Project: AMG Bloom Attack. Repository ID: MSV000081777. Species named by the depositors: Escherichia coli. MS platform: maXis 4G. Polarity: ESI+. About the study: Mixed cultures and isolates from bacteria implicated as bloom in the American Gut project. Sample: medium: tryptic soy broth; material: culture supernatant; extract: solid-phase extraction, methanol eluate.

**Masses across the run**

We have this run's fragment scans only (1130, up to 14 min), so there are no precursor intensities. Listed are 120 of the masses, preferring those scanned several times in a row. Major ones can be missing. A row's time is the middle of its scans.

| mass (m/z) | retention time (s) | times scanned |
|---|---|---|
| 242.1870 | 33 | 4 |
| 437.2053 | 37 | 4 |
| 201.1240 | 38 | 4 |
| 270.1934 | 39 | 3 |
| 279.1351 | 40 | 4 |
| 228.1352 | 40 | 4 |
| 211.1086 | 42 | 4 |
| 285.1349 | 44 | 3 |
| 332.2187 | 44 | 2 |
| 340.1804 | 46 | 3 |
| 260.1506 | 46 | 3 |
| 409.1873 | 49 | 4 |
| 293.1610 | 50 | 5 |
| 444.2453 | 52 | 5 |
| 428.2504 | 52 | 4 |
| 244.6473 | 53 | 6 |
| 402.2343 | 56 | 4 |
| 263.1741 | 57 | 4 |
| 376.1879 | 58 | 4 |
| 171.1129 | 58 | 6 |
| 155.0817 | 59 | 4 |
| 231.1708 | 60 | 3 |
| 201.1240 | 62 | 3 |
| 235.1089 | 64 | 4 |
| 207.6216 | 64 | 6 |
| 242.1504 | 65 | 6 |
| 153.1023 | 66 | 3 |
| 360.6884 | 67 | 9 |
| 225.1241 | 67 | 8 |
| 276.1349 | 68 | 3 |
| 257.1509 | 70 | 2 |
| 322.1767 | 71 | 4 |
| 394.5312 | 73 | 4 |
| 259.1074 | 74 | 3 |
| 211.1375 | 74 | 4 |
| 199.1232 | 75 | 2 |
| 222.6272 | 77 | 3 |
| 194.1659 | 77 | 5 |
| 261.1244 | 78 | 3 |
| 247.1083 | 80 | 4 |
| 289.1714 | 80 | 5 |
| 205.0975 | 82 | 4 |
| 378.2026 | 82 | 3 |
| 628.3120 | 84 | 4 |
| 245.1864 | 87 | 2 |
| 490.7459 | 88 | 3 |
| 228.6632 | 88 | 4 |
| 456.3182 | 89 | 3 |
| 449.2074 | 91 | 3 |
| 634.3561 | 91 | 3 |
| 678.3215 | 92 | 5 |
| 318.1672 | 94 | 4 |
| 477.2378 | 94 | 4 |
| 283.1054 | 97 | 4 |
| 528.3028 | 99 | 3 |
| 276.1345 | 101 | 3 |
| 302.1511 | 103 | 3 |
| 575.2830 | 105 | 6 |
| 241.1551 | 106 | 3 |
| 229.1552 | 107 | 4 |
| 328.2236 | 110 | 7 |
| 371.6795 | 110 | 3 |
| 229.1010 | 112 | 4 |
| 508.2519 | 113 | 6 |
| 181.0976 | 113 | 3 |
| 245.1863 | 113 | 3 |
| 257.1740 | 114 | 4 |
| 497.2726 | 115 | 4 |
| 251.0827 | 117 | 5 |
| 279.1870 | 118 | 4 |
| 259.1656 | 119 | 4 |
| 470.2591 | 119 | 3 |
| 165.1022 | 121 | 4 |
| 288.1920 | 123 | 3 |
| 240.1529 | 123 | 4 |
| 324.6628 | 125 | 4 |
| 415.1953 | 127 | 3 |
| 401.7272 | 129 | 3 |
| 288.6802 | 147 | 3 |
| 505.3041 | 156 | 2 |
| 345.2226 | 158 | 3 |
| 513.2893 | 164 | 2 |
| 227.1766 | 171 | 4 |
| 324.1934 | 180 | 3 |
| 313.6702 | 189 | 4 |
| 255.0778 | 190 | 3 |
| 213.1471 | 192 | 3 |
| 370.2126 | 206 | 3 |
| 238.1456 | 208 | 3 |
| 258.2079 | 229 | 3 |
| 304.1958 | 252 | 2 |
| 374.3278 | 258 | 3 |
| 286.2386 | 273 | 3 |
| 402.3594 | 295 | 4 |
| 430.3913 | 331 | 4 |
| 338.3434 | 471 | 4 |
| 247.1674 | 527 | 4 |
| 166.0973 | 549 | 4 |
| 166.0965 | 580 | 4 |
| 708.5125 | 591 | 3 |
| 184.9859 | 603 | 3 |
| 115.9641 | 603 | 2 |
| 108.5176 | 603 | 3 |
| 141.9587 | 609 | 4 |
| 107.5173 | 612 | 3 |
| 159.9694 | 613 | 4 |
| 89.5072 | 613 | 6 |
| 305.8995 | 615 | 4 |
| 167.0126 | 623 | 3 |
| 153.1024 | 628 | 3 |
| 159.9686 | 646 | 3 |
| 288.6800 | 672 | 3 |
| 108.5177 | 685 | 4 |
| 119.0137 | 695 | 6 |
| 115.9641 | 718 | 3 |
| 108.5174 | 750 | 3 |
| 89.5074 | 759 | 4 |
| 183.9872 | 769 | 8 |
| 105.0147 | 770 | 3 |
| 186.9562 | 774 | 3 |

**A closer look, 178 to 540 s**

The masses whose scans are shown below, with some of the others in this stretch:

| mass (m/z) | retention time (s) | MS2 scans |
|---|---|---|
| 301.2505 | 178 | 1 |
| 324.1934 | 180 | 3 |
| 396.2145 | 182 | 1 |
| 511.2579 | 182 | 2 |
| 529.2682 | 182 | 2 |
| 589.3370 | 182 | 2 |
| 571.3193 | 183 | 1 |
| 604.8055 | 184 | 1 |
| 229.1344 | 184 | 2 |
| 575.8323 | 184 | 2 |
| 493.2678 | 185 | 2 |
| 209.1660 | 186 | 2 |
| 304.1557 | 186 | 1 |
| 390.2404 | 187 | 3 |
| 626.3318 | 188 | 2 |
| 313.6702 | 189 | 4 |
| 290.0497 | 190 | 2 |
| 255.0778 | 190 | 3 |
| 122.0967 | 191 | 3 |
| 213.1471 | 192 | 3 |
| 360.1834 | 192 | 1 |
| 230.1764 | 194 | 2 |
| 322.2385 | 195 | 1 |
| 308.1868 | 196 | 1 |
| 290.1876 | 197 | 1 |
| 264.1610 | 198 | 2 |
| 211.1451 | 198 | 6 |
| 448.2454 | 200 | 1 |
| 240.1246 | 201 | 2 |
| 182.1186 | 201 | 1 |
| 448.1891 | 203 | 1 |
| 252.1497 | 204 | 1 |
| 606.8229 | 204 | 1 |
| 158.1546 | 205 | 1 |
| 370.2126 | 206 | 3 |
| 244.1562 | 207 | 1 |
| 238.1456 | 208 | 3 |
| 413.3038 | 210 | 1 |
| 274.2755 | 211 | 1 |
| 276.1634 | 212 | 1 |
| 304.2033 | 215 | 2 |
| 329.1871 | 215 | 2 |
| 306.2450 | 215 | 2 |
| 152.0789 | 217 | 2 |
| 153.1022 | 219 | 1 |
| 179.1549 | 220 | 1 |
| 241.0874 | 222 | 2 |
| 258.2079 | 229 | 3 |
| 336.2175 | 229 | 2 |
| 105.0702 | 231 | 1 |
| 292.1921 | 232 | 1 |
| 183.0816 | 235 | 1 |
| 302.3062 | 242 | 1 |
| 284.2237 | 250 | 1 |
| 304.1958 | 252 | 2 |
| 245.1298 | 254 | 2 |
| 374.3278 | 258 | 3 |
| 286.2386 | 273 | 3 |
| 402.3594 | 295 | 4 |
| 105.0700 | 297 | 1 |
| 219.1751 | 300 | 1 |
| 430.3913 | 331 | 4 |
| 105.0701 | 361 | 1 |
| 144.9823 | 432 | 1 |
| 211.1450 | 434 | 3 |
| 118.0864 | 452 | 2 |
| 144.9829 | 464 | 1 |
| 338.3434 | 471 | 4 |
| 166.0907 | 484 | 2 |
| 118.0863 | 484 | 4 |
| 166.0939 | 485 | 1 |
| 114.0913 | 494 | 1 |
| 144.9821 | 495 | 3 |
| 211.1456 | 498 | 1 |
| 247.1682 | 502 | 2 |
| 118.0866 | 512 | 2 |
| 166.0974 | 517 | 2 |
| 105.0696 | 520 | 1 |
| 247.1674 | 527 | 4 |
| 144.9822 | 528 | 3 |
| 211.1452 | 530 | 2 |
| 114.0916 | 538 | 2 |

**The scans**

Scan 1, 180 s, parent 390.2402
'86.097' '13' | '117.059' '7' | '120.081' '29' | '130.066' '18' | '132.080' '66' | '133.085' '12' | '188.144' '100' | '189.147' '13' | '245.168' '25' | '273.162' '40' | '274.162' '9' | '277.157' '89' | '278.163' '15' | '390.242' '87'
Peaks explained: 273.162 C16H21N2O2+, 188.144 C13H18N+, 132.080 C9H10N+. Best ion formula, uncertain: C21H32N3O4+.

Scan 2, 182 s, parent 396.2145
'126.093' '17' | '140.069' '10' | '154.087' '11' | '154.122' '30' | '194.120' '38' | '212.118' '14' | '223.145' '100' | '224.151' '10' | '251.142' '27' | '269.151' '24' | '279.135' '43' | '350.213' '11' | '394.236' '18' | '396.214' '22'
Likely formula C19H29N3O6 ([M+H]+, ion C19H30N3O6+). Class: Carboxylic acids and derivatives.

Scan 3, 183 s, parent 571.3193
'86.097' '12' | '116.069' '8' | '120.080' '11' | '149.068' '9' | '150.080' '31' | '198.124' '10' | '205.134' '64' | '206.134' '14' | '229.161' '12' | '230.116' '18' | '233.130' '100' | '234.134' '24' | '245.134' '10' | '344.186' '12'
Best ion formula, uncertain: C29H43N6O6+. Another ion of the same compound would help confirm this.

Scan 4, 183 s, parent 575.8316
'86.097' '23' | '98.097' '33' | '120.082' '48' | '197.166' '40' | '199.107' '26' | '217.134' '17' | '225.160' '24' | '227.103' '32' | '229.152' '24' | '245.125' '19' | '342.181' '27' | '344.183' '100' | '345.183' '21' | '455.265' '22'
Fragments with one fitting formula: 98.097 C6H12N+, 86.097 C5H12N+. Commonly read as 86.097 (leucine or isoleucine immonium), though other structures fit.

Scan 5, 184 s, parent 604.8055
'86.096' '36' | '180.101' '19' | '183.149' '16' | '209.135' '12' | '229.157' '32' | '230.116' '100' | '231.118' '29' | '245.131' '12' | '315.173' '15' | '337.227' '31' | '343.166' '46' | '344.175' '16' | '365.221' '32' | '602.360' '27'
Fragments with one fitting formula: 86.096 C5H12N+. Commonly read as 86.096 (leucine or isoleucine immonium), though other structures fit.

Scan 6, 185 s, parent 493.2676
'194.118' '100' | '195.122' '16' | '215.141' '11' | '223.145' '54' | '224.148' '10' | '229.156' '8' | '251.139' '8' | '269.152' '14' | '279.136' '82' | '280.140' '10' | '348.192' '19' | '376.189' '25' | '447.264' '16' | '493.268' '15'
Mass differences fit CH2O2 to 447.264. Fragment formulas: 447.264 C23H35N4O5+, 279.136 C14H19N2O4+, 223.145 C12H19N2O2+, 194.118 C11H16NO2+. Likely formula C24H36N4O7 ([M+H]+, ion C24H37N4O7+).

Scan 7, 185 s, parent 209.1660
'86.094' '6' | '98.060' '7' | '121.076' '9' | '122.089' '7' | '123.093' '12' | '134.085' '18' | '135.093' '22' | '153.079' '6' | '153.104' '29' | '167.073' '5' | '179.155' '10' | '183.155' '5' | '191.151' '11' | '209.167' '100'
Mass differences fit CH2O to 179.155, C4H8 to 153.104. Composition C12H21N2O+; not identified further. This scan alone may not settle the call.

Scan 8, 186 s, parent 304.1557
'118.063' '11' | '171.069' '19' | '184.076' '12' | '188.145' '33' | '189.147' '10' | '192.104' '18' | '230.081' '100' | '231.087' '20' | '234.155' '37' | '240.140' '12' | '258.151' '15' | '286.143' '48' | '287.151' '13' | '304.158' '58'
Mass differences fit H2O to 286.143, CH2O2 to 258.151, CH2O2 + H2O to 240.140.

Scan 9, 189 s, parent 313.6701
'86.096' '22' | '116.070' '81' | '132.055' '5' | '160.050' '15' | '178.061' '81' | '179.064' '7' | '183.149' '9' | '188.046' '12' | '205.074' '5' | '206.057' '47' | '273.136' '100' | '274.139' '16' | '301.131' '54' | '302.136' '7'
Fragments with one fitting formula: 86.096 C5H12N+. Commonly read as 86.096 (leucine or isoleucine immonium), though other structures fit.

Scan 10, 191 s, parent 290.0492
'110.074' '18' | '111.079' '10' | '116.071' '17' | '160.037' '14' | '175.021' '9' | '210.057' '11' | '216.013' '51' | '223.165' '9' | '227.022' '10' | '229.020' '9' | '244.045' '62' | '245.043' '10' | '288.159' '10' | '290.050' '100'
Mass differences fit CH2O2 to 244.045. Likely formula C14H11NO4S ([M+H]+, ion C14H12NO4S+). This scan alone may not settle the call.

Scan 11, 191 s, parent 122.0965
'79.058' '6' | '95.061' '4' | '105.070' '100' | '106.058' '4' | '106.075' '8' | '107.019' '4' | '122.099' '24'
Mass differences fit NH3 to 105.070. Composition C8H12N+; not identified further. This scan alone may not settle the call.

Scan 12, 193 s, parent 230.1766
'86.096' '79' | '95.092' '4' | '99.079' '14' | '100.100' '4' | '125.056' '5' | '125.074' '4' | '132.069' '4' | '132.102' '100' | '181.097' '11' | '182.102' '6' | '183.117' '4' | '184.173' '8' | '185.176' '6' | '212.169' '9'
Likely formula C12H23NO3 ([M+H]+, ion C12H24NO3+). This scan alone may not settle the call.

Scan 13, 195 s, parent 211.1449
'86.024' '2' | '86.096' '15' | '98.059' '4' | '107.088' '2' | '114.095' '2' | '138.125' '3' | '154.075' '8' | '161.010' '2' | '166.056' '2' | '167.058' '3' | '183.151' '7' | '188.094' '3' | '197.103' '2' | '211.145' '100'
Mass differences fit CO to 183.151. Assigned product ions: 183.151 C10H19N2O+, 98.059 C5H8NO+, 86.096 C5H12N+. Tentatively Cyclo(proline-leucine), CC(C)CC1NC(=O)C2CCCN2C1=O or a related isomer (C11H18N2O2, [M+H]+). Class: Carboxylic acids and derivatives.
Ranked candidates for C11H18N2O2 [M+H]+: Cyclo(proline-leucine), CC(C)CC1NC(=O)C2CCCN2C1=O: 0.34; CCCCC1NC(=O)C2CCCN2C1=O: 0.03; other: 0.63

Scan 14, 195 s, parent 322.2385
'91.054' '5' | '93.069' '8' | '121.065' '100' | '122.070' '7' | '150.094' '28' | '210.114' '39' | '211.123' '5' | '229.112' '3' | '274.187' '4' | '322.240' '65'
Likely formula C19H31NO3 ([M+H]+, ion C19H32NO3+). This scan alone may not settle the call.

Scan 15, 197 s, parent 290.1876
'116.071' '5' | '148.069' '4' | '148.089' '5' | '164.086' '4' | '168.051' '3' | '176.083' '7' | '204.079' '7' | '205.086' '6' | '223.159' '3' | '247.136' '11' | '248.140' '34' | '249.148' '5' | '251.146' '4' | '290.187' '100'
Mass differences fit C3H6 to 248.140. Best ion formula, uncertain: C16H24N3O2+. This scan alone may not settle the call.

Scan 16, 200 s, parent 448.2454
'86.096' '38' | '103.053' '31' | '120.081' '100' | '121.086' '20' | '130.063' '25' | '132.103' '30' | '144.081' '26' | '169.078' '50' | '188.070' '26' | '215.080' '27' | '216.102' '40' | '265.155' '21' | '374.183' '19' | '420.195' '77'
Fragments with one fitting formula: 144.081 C10H10N+, 120.081 C8H10N+, 86.096 C5H12N+. Commonly read as 120.081 (phenylalanine immonium), 86.096 (leucine or isoleucine immonium), though other structures fit.

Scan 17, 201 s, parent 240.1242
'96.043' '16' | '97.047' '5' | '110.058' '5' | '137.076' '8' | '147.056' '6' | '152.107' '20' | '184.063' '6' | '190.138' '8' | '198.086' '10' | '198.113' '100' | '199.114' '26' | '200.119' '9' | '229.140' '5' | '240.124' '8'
Mass differences fit C2H2O to 198.113. Likely formula C12H17NO4 ([M+H]+, ion C12H18NO4+). This scan alone may not settle the call.

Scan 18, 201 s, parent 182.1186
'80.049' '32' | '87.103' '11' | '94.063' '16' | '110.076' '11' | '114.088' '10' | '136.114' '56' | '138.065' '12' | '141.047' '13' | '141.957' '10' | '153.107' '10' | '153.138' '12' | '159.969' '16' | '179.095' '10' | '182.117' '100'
Mass differences fit CH2O2 to 136.114. Assigned ions: 94.063 C6H8N+, 80.049 C5H6N+. Best ion formula, uncertain: C10H16NO2+.

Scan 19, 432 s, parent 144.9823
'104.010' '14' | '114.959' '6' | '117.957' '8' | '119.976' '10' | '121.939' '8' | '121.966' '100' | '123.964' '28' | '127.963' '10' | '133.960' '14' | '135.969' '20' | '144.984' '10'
Likely inorganic or metal-containing ion.

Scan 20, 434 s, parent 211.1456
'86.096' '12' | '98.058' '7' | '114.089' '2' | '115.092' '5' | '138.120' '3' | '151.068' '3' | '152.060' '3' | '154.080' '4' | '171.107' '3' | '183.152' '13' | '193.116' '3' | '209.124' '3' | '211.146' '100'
Mass differences fit CO to 183.152. Likely formula C11H18N2O2 ([M+H]+, ion C11H19N2O2+).

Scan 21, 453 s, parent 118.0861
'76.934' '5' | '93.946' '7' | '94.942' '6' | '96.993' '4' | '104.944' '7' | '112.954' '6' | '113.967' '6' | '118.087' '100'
Best ion formula, uncertain: C5H12NO2+. This scan alone may not settle the call.

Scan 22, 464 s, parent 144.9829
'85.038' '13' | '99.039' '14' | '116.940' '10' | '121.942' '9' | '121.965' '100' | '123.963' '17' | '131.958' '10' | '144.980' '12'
Best ion formula, uncertain: C5H2N2NaS+. This scan alone may not settle the call. Some main peaks are unassigned, so the spectrum may be mixed.

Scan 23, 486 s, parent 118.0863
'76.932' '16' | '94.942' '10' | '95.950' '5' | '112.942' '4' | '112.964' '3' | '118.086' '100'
Best ion formula, uncertain: C5H12NO2+.

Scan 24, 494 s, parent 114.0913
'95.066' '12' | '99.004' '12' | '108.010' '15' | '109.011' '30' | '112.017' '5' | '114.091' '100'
Composition C6H12NO+; not identified further.

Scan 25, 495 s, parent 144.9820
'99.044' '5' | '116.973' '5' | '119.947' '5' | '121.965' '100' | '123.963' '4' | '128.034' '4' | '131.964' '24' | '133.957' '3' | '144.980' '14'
Likely inorganic or metal-containing ion.

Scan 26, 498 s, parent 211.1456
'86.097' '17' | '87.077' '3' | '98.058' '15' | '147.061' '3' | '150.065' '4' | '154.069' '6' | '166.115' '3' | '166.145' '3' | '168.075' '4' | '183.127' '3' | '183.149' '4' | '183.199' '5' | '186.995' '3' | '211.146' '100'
Mass differences fit CO to 183.149. Likely formula C11H18N2O2 ([M+H]+, ion C11H19N2O2+). This scan alone may not settle the call.
Ranked candidates for C11H18N2O2 [M+H]+: Cyclo(proline-leucine), CC(C)CC1NC(=O)C2CCCN2C1=O: 0.47; CCCCC1NC(=O)C2CCCN2C1=O: 0.06; other: 0.47

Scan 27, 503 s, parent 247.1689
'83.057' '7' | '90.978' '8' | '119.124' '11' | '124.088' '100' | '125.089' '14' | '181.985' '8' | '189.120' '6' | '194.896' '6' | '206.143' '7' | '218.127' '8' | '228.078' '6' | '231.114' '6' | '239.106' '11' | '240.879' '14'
Composition C12H19N6+; not identified further. This scan alone may not settle the call.

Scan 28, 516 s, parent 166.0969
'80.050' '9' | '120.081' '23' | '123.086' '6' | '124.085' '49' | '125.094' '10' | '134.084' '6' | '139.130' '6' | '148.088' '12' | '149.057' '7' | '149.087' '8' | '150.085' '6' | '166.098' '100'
Composition C8H12N3O+; not identified further. This scan alone may not settle the call.

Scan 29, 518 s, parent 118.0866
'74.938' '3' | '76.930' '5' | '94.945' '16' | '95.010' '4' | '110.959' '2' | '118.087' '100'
Best ion formula, uncertain: C5H12NO2+.

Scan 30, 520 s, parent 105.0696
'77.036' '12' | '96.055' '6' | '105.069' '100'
Composition C8H9+; not identified further. This scan alone may not settle the call.

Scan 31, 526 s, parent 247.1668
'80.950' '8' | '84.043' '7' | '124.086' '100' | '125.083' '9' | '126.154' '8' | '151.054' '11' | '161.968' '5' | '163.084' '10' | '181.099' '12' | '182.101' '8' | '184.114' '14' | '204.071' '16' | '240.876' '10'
Best ion formula, uncertain: C12H19N6+. This scan alone may not settle the call.

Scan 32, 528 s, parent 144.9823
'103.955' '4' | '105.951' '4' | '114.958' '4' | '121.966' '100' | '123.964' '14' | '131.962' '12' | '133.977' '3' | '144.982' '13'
Likely inorganic or metal-containing ion.

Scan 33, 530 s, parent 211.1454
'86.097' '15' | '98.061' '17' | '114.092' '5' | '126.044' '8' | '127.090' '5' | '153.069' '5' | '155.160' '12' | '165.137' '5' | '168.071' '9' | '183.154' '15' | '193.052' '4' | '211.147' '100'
Fragments with one fitting formula: 98.061 C5H8NO+, 86.097 C5H12N+. Commonly read as 86.097 (leucine or isoleucine immonium), though other structures fit.

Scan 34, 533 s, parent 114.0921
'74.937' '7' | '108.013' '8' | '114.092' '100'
Composition C6H12NO+; not identified further. This scan alone may not settle the call.

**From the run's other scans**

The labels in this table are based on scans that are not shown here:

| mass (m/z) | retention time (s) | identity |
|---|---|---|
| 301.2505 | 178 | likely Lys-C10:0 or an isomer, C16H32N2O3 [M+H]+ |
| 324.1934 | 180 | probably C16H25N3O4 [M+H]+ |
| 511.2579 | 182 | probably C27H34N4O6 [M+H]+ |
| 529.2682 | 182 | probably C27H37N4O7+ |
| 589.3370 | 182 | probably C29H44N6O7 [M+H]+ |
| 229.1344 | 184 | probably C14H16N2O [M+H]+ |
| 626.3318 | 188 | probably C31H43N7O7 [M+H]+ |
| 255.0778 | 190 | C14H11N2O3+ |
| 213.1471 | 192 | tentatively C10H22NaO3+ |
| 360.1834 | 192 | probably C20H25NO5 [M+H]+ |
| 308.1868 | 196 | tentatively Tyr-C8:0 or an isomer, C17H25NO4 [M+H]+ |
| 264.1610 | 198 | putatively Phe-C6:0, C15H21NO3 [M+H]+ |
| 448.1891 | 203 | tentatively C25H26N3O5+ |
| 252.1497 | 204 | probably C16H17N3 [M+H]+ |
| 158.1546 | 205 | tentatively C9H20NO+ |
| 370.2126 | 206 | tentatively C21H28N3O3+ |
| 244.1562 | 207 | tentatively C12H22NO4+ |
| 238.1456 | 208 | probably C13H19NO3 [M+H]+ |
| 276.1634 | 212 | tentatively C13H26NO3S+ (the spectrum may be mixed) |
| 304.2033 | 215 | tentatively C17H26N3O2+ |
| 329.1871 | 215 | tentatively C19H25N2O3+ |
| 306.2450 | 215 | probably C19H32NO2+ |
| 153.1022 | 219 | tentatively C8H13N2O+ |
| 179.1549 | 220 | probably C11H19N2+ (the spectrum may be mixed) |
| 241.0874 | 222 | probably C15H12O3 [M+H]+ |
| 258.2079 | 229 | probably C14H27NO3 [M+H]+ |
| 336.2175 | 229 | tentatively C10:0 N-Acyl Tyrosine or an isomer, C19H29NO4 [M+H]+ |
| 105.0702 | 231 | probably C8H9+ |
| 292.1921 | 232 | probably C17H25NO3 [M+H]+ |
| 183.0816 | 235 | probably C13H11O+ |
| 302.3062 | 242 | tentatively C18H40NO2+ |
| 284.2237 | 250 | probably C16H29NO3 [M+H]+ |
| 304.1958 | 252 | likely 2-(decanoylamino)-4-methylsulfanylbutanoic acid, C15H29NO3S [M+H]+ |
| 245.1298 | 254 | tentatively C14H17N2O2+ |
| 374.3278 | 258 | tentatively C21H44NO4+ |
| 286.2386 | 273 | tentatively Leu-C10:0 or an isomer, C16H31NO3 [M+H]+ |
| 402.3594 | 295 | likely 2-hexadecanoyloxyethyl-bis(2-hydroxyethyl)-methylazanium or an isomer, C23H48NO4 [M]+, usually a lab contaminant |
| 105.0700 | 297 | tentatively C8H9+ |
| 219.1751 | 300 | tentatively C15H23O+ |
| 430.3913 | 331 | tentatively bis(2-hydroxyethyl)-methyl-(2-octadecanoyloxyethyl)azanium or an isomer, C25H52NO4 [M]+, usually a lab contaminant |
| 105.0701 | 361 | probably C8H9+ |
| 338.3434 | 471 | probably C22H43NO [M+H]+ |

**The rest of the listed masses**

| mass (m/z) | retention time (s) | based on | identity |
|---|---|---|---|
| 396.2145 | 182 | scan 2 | probably C19H29N3O6 [M+H]+ |
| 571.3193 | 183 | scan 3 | tentatively C29H43N6O6+ |
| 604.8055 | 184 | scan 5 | no label |
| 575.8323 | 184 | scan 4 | no label |
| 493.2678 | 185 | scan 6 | probably C24H36N4O7 [M+H]+ |
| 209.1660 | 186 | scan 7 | probably C12H21N2O+ |
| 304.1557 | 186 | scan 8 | no label |
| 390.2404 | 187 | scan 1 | tentatively C21H32N3O4+ |
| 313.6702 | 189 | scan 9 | no label |
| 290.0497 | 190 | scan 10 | probably C14H11NO4S [M+H]+ |
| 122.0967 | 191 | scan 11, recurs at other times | probably C8H12N+ (perhaps background, or a peak's tail) |
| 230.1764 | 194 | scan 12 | probably C12H23NO3 [M+H]+ |
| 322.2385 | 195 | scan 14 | probably C19H31NO3 [M+H]+ |
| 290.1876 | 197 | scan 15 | tentatively C16H24N3O2+ |
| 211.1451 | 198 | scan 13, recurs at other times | tentatively Cyclo(proline-leucine) or an isomer, C11H18N2O2 [M+H]+ (perhaps background, or a peak's tail) |
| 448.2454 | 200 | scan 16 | no label |
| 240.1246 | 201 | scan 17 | probably C12H17NO4 [M+H]+ |
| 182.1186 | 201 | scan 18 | tentatively C10H16NO2+ |
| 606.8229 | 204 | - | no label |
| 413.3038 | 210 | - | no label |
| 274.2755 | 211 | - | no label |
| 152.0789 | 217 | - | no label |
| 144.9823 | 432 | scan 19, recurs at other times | probably an inorganic or metal-containing ion (perhaps background, or a peak's tail) |
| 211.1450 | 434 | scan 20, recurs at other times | probably C11H18N2O2 [M+H]+ (perhaps background, or a peak's tail) |
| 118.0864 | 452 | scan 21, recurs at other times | tentatively C5H12NO2+ (perhaps background, or a peak's tail) |
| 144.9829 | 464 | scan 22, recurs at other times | tentatively C5H2N2NaS+ (the spectrum may be mixed) (perhaps background, or a peak's tail) |
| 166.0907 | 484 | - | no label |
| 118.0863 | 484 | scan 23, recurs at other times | tentatively C5H12NO2+ (perhaps background, or a peak's tail) |
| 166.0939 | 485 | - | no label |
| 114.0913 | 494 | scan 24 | probably C6H12NO+ |
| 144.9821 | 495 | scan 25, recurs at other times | probably an inorganic or metal-containing ion (perhaps background, or a peak's tail) |
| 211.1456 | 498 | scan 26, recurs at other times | probably C11H18N2O2 [M+H]+ (perhaps background, or a peak's tail) |
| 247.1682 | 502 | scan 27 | probably C12H19N6+ |
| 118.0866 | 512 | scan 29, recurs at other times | tentatively C5H12NO2+ (perhaps background, or a peak's tail) |
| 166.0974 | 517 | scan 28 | probably C8H12N3O+ |
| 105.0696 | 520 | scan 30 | probably C8H9+ |
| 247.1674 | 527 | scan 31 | tentatively C12H19N6+ |
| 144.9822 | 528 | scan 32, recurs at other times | probably an inorganic or metal-containing ion (perhaps background, or a peak's tail) |
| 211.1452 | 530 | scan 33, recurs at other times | no label (perhaps background, or a peak's tail) |
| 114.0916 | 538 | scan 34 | probably C6H12NO+ |